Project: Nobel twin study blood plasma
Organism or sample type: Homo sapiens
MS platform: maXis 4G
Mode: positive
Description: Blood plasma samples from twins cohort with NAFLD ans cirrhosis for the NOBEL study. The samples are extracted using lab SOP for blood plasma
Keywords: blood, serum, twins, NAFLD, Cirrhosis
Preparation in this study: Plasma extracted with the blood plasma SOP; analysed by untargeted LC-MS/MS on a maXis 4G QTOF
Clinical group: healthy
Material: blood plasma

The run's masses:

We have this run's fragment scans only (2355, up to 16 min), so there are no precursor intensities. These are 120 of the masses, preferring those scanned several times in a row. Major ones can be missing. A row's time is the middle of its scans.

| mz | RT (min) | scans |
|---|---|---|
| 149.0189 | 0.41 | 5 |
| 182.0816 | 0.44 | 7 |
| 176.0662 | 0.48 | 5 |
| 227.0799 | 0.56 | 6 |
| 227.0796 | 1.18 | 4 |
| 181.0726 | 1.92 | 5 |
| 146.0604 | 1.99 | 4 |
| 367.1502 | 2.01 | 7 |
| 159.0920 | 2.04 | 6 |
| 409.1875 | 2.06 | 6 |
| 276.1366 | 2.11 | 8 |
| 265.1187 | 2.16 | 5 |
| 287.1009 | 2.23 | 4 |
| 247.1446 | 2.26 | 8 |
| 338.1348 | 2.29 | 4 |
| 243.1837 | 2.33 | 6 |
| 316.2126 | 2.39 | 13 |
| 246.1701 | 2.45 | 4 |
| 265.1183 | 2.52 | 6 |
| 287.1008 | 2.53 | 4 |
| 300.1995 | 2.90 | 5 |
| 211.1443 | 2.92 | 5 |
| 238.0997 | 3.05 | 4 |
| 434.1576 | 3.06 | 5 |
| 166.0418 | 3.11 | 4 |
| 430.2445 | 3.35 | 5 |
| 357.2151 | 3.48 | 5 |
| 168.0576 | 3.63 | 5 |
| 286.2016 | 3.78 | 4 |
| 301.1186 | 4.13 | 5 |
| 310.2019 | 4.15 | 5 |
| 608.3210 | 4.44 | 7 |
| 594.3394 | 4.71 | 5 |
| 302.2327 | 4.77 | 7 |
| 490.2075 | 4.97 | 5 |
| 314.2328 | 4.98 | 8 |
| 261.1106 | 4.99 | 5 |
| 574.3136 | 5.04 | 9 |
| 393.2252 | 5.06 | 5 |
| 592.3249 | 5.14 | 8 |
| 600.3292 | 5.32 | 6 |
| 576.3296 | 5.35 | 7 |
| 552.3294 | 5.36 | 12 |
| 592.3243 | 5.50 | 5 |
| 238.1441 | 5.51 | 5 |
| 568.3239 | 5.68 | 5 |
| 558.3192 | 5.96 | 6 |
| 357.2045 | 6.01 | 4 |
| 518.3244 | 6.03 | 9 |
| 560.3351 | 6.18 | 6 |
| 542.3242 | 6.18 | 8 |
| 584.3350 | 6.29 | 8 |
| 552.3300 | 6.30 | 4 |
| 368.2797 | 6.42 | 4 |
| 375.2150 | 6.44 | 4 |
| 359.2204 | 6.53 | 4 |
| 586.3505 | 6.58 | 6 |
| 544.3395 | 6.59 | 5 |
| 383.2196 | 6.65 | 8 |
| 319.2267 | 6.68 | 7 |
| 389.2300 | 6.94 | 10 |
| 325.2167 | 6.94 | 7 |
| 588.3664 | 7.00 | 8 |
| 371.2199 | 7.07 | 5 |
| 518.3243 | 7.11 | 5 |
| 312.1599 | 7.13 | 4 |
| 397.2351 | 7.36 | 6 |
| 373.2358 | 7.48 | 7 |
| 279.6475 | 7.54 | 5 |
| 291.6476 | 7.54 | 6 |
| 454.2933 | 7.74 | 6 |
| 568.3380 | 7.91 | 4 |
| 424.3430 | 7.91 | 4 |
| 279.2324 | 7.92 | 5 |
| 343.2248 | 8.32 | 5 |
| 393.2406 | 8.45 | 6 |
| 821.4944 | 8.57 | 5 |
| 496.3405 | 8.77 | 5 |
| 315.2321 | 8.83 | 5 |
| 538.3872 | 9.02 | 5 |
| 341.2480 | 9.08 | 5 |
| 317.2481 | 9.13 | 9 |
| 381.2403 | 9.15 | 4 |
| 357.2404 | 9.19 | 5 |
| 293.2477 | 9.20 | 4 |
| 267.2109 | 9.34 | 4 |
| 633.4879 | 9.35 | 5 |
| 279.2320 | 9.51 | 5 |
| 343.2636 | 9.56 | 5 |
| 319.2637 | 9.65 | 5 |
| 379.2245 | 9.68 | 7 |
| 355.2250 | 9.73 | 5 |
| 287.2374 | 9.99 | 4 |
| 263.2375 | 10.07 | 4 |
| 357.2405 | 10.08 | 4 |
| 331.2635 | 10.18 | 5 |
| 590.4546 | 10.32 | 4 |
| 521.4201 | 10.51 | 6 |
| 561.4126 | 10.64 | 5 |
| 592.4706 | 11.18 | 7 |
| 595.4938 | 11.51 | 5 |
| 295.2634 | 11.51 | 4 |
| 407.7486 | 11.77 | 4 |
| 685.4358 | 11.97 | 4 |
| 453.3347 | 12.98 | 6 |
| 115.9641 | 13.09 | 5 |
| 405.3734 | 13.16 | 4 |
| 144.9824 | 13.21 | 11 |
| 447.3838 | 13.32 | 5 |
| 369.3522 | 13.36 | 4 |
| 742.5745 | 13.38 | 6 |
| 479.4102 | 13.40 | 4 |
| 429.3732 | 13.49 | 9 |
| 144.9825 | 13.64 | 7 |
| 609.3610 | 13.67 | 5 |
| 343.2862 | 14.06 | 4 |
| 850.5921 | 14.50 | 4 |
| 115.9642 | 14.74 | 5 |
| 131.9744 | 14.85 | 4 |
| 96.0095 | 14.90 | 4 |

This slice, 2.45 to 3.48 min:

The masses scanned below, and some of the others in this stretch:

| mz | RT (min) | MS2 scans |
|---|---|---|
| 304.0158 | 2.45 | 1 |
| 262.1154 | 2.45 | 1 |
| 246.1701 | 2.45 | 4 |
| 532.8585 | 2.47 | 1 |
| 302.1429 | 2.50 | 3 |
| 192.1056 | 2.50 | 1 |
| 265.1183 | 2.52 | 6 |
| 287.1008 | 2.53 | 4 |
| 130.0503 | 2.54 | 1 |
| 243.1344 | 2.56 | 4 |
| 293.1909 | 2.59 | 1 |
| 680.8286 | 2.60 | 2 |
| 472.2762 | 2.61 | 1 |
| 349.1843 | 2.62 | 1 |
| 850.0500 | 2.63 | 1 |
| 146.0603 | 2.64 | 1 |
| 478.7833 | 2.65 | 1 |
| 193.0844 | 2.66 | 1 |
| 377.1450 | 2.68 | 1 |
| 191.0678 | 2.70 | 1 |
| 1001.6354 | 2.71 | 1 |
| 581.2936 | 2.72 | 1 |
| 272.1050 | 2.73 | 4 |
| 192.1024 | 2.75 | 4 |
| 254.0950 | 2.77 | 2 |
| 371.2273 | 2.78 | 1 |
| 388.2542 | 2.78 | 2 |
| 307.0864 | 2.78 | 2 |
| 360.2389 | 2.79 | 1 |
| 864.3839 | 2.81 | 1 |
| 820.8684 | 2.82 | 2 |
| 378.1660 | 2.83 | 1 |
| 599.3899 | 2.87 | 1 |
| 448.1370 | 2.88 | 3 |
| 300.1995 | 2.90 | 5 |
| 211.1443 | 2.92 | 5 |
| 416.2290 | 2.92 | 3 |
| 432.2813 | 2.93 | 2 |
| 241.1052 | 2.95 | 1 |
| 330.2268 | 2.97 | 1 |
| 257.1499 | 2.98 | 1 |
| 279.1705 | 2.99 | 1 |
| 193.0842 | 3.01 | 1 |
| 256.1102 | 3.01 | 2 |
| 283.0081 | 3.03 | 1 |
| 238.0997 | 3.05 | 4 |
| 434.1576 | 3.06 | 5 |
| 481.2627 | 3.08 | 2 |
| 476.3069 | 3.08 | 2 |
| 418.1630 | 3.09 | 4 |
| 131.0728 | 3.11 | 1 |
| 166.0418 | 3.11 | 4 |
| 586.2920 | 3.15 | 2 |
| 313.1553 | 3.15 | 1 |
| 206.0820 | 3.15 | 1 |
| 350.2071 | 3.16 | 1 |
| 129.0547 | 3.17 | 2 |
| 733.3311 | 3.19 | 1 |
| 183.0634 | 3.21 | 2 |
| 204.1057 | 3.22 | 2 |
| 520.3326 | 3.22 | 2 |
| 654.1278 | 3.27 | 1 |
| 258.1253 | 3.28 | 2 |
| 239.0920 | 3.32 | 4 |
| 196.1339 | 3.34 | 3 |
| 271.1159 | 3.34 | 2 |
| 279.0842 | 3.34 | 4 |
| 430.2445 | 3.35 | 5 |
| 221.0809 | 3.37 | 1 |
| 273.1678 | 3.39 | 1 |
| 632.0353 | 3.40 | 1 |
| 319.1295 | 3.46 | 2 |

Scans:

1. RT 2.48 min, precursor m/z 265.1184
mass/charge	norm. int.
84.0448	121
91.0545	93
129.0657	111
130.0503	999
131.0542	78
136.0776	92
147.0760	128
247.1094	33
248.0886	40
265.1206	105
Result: C13H16N2O4, seen as [M+H]+. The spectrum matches Phenylacetylglutamine, N=C(O)CCC(N=C(O)Cc1ccccc1)C(=O)O (MSI level 2).
Peak formulas, by exact mass: 84.0448: C4H6NO+ | 91.0545: C7H7+ benzyl/tropylium | 129.0657: C5H9N2O2+ | 130.0503: C5H8NO3+ (*C(CCC(=N)O)C(=O)O) | 147.0760: C5H11N2O3+ | 265.1206: C13H17N2O4+ precursor

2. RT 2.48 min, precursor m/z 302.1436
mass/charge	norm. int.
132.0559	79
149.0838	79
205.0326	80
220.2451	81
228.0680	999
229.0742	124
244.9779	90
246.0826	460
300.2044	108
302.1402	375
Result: Small ions: 132.0559 C7H6N3+. Formula: undetermined. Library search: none.

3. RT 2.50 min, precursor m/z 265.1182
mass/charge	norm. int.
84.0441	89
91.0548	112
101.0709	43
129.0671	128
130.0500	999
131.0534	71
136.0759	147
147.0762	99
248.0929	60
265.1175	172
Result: Neutral formula C13H16N2O4 ([M+H]+); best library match Phenylacetylglutamine, SMILES N=C(O)CCC(N=C(O)Cc1ccccc1)C(=O)O. (Carboxylic acids and derivatives).
Peak formulas, by exact mass: 84.0441: C4H6NO+ | 91.0548: C7H7+ benzyl/tropylium | 101.0709: C4H9N2O+ | 129.0671: C5H9N2O2+ | 130.0500: C5H8NO3+ (*C(CCC(=N)O)C(=O)O) | 136.0759: C8H10NO+ (*N=C(O)Cc1ccccc1) | 147.0762: C5H11N2O3+ | 248.0929: C13H14NO4+ | 265.1175: C13H17N2O4+ precursor

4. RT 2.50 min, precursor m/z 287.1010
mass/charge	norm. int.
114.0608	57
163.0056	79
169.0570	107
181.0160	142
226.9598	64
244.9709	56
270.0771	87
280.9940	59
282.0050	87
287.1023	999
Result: Appears at about the same time as scan 1, and the two masses fit one molecule, C13H16N2O4, as [M+H]+ there and [M+Na]+ here. That would make the ion C13H16N2NaO4+.

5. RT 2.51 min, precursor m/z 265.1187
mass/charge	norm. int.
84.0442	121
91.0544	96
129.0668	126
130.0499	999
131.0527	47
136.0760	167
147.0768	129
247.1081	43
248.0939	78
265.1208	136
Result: [M+H]+, C13H16N2O4, N=C(O)CCC(N=C(O)Cc1ccccc1)C(=O)O, Phenylacetylglutamine [level 2].
Peak formulas, by exact mass: 84.0442: C4H6NO+ | 91.0544: C7H7+ benzyl/tropylium | 129.0668: C5H9N2O2+ | 130.0499: C5H8NO3+ (*C(CCC(=N)O)C(=O)O) | 136.0760: C8H10NO+ (*N=C(O)Cc1ccccc1) | 147.0768: C5H11N2O3+ | 247.1081: C13H15N2O3+ | 265.1208: C13H17N2O4+ precursor

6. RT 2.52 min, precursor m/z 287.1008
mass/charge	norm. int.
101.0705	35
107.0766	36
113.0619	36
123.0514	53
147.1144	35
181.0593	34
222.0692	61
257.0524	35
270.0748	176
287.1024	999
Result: Comes out with scan 1, and the two masses fit one molecule, C13H16N2O4, as [M+H]+ there and [M+Na]+ here. That would make the ion C13H16N2NaO4+.

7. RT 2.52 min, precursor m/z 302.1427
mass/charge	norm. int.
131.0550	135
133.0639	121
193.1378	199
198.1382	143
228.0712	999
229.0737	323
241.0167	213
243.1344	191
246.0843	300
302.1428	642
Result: Formula: undetermined. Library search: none.

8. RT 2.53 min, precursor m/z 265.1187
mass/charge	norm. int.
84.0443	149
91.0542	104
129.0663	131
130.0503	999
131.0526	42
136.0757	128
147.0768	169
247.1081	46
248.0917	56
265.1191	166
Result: Neutral formula C13H16N2O4 ([M+H]+); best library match Phenylacetylglutamine, SMILES N=C(O)CCC(N=C(O)Cc1ccccc1)C(=O)O.
Peak formulas, by exact mass: 84.0443: C4H6NO+ | 91.0542: C7H7+ benzyl/tropylium | 129.0663: C5H9N2O2+ | 130.0503: C5H8NO3+ (*C(CCC(=N)O)C(=O)O) | 136.0757: C8H10NO+ (*N=C(O)Cc1ccccc1) | 147.0768: C5H11N2O3+ | 247.1081: C13H15N2O3+ | 248.0917: C13H14NO4+ | 265.1191: C13H17N2O4+ precursor

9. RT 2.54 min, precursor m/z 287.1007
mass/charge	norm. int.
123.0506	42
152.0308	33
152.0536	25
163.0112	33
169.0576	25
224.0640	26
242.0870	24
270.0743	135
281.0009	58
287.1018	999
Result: Appears at about the same time as scan 1, and the two masses fit one molecule, C13H16N2O4, as [M+H]+ there and [M+Na]+ here. The ion is then C13H16N2NaO4+.

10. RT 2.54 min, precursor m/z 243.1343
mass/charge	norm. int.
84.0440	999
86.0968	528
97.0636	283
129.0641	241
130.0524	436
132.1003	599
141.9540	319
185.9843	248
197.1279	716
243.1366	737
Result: Precursor loses CH2O2 to 197.1279. Small ions: 86.0968 C5H12N+, 84.0440 C4H6NO+. Formula: undetermined. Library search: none.

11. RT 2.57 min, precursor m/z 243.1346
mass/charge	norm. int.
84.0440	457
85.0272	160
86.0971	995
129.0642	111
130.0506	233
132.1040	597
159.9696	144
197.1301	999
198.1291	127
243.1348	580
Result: Likely formula C11H18N2O4 ([M+H]+, ion C11H19N2O4+).

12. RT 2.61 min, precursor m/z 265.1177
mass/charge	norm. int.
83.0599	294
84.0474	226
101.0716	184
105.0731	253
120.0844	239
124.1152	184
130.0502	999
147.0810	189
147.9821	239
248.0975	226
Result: Small ions: 130.0502 C5H8NO3+, 101.0716 C4H9N2O+, 83.0599 C4H7N2+. Formula: undetermined. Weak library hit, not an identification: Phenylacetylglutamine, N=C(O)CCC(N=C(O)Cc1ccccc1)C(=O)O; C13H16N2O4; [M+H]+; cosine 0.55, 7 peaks.

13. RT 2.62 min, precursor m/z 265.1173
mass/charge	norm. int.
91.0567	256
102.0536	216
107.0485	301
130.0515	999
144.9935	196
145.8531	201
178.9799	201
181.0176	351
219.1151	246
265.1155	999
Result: Formula: undetermined. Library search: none.

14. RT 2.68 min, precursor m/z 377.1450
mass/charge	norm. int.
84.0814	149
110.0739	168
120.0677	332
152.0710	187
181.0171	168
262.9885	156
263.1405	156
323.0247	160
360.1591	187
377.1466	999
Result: Best ion formula, uncertain: C17H21N4O6+. A better scan would help confirm this.

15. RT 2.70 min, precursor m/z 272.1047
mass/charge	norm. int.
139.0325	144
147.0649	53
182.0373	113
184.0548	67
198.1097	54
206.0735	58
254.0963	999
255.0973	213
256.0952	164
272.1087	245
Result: Likely formula C13H18ClNO3 ([M+H]+, ion C13H19ClNO3+).

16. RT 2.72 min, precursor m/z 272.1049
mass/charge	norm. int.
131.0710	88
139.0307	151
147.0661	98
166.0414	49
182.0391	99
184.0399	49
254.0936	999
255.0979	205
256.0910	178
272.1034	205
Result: Ion formula C13H19ClNO3+; adduct and structure open.

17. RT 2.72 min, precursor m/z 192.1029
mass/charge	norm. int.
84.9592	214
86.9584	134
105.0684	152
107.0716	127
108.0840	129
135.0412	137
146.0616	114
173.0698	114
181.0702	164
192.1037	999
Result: Best ion formula, uncertain: C11H14NO2+. A better scan would help confirm this.

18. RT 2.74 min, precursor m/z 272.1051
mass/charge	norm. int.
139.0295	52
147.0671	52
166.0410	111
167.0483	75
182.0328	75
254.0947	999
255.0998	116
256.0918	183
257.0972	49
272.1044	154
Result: Likely formula C13H18ClNO3 ([M+H]+, ion C13H19ClNO3+). A better scan would help confirm this. (p = 0.71).
Peak formulas, by exact mass: 254.0947: C13H17ClNO2+ | 272.1044: C13H19ClNO3+ precursor

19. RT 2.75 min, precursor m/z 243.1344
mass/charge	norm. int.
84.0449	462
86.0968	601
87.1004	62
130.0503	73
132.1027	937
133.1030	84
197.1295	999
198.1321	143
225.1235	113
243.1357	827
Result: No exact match. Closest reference: Pyroglutamylvaline, CC(C)C(NC(=O)C1CCC(=O)N1)C(=O)O ([M+H]+ 229.1183), shifted by +14.0157 (+CH2). So [M+H]+ of C11H18N2O4. Treat the relationship as a lead only.
Peak formulas, by exact mass: 84.0449: C4H6NO+ | 86.0968: C5H12N+ | 132.1027: C6H14NO2+ | 197.1295: C10H17N2O2+ | 225.1235: C11H17N2O3+ | 243.1357: C11H19N2O4+ precursor

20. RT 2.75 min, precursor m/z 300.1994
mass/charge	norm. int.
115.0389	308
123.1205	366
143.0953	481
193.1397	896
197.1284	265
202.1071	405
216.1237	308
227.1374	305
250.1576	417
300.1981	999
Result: Formula: undetermined. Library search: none.

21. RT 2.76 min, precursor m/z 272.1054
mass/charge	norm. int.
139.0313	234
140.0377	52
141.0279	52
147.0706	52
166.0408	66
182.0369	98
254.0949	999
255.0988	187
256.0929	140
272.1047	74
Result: Likely formula C13H18ClNO3 ([M+H]+, ion C13H19ClNO3+). (p = 0.90).
Peak formulas, by exact mass: 139.0313: C8H8Cl+ | 182.0369: C9H9ClNO+ | 254.0949: C13H17ClNO2+ | 272.1047: C13H19ClNO3+ precursor
Chance of each structure for C13H18ClNO3 [M+H]+: 0.12 CC(NC(C)(CO)CO)C(=O)c1cccc(Cl)c1 (in silico) | 0.04 CC1NC(C)(CO)COC1(O)c1cccc(Cl)c1 (in silico) | 0.03 2-(3-chlorophenyl)-4-hydroxy-3,5,5-trimethylmorpholin-2-ol, CC1N(O)C(C)(C)COC1(O)c1cccc(Cl)c1 | 0.81 something else

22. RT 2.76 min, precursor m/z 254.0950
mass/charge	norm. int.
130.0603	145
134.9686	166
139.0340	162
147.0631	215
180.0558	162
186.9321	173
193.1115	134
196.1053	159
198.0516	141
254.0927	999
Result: Formula: undetermined. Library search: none.

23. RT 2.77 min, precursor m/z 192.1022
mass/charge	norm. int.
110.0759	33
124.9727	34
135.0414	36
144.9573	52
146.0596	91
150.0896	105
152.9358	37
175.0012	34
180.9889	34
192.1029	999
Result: Best ion formula, uncertain: C11H14NO2+.

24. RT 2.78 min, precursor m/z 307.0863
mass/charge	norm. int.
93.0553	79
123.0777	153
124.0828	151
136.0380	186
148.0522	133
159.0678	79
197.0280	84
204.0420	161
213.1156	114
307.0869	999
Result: Best ion formula, uncertain: C13H15N4O3S+. A better scan would help confirm this.

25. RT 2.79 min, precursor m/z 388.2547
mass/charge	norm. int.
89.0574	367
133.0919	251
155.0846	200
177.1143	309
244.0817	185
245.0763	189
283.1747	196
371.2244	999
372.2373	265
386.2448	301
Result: Best ion formula, uncertain: C16H38NO9+. A better scan would help confirm this. Much of the strong signal is not assigned to this ion.

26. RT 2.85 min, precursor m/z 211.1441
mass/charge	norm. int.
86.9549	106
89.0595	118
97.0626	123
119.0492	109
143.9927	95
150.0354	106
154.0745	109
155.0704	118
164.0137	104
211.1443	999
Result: Best ion formula, uncertain: C11H19N2O2+. A better scan would help confirm this.

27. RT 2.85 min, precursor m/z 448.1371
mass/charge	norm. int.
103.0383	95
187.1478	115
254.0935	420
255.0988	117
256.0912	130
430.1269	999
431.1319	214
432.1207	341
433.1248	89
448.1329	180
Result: Best ion formula, uncertain: C23H23NNaO7+. (p = 0.69).
Peak formulas, by exact mass: 103.0383: C4H7O3+ | 187.1478: C14H19+ | 254.0935: C17H13NNa+ | 430.1269: C23H21NNaO6+ | 448.1329: C23H23NNaO7+ precursor

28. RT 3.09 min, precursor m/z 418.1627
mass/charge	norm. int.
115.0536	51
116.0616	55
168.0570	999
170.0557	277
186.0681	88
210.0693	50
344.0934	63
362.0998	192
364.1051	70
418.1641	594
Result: [M+H]+ of C19H28ClNO7; a weak lead is CC(NC(C)(C)C)C(OC1OC(C(=O)O)C(O)C(O)C1O)c1cccc(Cl)c1 or something close to it. (p = 0.52). Likely class: Organooxygen compounds.
Peak formulas, by exact mass: 115.0536: C9H7+ | 168.0570: C9H11ClN+ | 186.0681: C9H13ClNO+ | 210.0693: C11H13ClNO+ | 362.0998: C15H21ClNO7+ | 418.1641: C19H29ClNO7+ precursor
Chance of each structure for C19H28ClNO7 [M+H]+: 0.40 CC(NC(C)(C)C)C(OC1OC(C(=O)O)C(O)C(O)C1O)c1cccc(Cl)c1 | 0.05 CC(C(O)c1cccc(Cl)c1)N(C1OC(C(=O)O)C(O)C(O)C1O)C(C)(C)C | 0.55 something else

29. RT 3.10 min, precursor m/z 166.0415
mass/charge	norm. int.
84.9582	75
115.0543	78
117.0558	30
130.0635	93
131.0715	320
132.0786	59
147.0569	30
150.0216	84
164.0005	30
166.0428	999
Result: Ion formula C9H9ClN+; adduct and structure open. Possibly formed in the source.

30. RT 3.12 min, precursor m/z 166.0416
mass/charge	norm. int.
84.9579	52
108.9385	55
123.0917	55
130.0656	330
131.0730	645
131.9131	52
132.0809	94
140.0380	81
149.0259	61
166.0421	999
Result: Ion formula C9H9ClN+; adduct and structure open. Possibly formed in the source. (p = 0.98).
Peak formulas, by exact mass: 130.0656: C9H8N+ | 131.0730: C9H9N+• | 140.0380: C8H9Cl+• | 166.0421: C9H9ClN+ precursor

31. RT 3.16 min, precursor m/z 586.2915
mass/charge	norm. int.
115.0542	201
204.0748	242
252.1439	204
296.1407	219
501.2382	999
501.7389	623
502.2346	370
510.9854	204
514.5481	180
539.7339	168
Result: Small ions: 115.0542 C9H7+. Formula: undetermined. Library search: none.

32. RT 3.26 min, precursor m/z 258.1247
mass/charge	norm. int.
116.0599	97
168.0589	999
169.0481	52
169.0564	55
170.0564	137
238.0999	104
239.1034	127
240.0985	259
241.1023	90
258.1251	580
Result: Best ion formula, uncertain: C13H21ClNO2+. The call may need more than this one scan.

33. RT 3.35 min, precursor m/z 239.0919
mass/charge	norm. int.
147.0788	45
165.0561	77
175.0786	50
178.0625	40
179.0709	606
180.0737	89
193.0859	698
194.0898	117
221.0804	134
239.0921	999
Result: Ion formula C12H15O5+; adduct and structure open. (p = 1.00).
Peak formulas, by exact mass: 179.0709: C10H11O3+ | 193.0859: C11H13O3+ | 221.0804: C12H13O4+ | 239.0921: C12H15O5+ precursor

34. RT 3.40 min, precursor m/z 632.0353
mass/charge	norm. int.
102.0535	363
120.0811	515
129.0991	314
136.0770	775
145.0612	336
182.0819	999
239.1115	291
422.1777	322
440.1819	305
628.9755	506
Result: Small ions: 145.0612 C5H9N2O3+, 120.0811 C8H10N+. Formula: undetermined. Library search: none.

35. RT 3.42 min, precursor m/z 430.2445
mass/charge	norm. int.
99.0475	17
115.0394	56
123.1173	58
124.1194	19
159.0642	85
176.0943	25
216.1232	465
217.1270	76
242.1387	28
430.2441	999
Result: Likely formula C21H35NO8 ([M+H]+, ion C21H36NO8+). (p = 0.99). Likely class: Carboxylic acids and derivatives.
Peak formulas, by exact mass: 115.0394: C5H7O3+ | 123.1173: C9H15+ | 216.1232: C10H18NO4+ | 242.1387: C12H20NO4+ | 430.2441: C21H36NO8+ precursor
Chance of each structure for C21H35NO8 [M+H]+: 0.55 COC(=O)CCC(=O)OCCN1C(C)(C)CC(OC(=O)CCC(=O)OC)CC1(C)C | 0.45 something else

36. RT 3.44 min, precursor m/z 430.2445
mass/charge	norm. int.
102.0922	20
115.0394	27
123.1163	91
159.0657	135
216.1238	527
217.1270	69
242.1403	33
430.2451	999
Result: Likely formula C21H35NO8 ([M+H]+, ion C21H36NO8+). (p = 0.98). Likely class: Carboxylic acids and derivatives.
Peak formulas, by exact mass: 115.0394: C5H7O3+ | 123.1163: C9H15+ | 159.0657: C7H11O4+ | 216.1238: C10H18NO4+ | 430.2451: C21H36NO8+ precursor
Chance of each structure for C21H35NO8 [M+H]+: 0.55 COC(=O)CCC(=O)OCCN1C(C)(C)CC(OC(=O)CCC(=O)OC)CC1(C)C | 0.45 something else

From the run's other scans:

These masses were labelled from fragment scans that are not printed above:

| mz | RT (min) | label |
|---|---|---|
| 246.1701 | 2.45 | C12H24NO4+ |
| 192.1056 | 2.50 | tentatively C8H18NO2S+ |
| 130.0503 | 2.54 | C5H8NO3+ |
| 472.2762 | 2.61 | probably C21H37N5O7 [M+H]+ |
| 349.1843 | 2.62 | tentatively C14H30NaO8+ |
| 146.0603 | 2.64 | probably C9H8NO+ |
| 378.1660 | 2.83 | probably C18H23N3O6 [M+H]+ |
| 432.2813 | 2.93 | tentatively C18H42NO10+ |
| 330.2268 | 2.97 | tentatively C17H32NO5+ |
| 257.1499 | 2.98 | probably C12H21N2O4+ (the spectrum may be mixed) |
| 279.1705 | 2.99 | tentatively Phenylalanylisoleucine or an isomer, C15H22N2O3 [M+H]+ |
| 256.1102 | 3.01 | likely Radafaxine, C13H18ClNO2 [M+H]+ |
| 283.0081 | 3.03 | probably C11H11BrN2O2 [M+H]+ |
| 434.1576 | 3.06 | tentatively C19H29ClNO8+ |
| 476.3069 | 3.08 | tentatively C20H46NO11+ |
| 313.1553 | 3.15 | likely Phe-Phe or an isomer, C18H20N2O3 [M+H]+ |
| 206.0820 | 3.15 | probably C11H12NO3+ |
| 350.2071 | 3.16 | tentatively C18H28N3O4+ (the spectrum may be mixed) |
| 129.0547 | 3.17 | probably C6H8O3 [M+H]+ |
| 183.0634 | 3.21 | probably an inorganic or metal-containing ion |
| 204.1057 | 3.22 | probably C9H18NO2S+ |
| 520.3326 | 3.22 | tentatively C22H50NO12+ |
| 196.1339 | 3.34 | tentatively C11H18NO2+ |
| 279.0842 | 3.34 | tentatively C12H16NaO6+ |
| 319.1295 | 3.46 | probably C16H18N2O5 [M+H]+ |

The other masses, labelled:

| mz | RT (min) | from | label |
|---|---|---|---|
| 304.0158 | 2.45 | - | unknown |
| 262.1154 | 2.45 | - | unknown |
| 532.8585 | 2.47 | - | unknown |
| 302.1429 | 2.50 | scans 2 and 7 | unknown |
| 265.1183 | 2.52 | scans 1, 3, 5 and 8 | putatively Phenylacetylglutamine, C13H16N2O4 [M+H]+ |
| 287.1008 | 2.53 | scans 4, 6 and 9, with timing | probably [M+Na]+ of the molecule that gives 265.1183 (putatively Phenylacetylglutamine) |
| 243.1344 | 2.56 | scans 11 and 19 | probably C11H18N2O4 [M+H]+ |
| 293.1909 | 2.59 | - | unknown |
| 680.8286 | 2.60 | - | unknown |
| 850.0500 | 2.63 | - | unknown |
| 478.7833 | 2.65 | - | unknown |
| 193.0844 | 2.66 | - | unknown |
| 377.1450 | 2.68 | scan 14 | tentatively C17H21N4O6+ |
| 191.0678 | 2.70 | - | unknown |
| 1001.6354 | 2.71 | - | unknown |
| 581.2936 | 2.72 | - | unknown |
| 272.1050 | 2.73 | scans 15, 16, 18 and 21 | probably C13H18ClNO3 [M+H]+ |
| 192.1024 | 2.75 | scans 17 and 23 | tentatively C11H14NO2+ |
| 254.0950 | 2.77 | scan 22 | unknown |
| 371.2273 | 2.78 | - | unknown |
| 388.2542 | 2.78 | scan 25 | tentatively C16H38NO9+ (the spectrum may be mixed) |
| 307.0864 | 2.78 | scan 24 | tentatively C13H15N4O3S+ |
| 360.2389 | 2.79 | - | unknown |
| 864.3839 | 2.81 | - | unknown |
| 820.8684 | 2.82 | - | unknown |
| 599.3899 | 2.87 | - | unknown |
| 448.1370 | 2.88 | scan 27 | tentatively C23H23NNaO7+ |
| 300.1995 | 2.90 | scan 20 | unknown |
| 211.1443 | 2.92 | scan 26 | tentatively C11H19N2O2+ |
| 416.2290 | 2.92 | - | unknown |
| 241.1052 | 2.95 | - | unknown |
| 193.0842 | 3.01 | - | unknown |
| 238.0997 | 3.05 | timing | probably [M+H-H2O]+ of the molecule that gives 256.1102 (likely Radafaxine) |
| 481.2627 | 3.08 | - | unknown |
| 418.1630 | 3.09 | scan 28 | tentatively CC(NC(C)(C)C)C(OC1OC(C(=O)O)C(O)C(O)C1O)c1cccc(Cl)c1 or an isomer, C19H28ClNO7 [M+H]+ |
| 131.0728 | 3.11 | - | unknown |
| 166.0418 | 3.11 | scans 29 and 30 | probably C9H9ClN+ |
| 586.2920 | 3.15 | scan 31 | unknown |
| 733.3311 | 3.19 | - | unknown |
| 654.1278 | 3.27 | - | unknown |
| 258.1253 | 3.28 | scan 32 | tentatively C13H21ClNO2+ |
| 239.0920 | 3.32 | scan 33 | C12H15O5+ |
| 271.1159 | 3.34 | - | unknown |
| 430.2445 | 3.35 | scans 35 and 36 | probably C21H35NO8 [M+H]+ |
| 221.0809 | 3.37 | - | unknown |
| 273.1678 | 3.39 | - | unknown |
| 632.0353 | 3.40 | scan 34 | unknown |

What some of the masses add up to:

- At 2.52 min, 2 masses probably come from one molecule, putatively Phenylacetylglutamine (C13H16N2O4): 265.1183 [M+H]+ and 287.1008 [M+Na]+.
- At 3.01 min, 2 masses probably come from one molecule, likely Radafaxine (C13H18ClNO2): 256.1102 [M+H]+ and 238.0997 [M+H-H2O]+.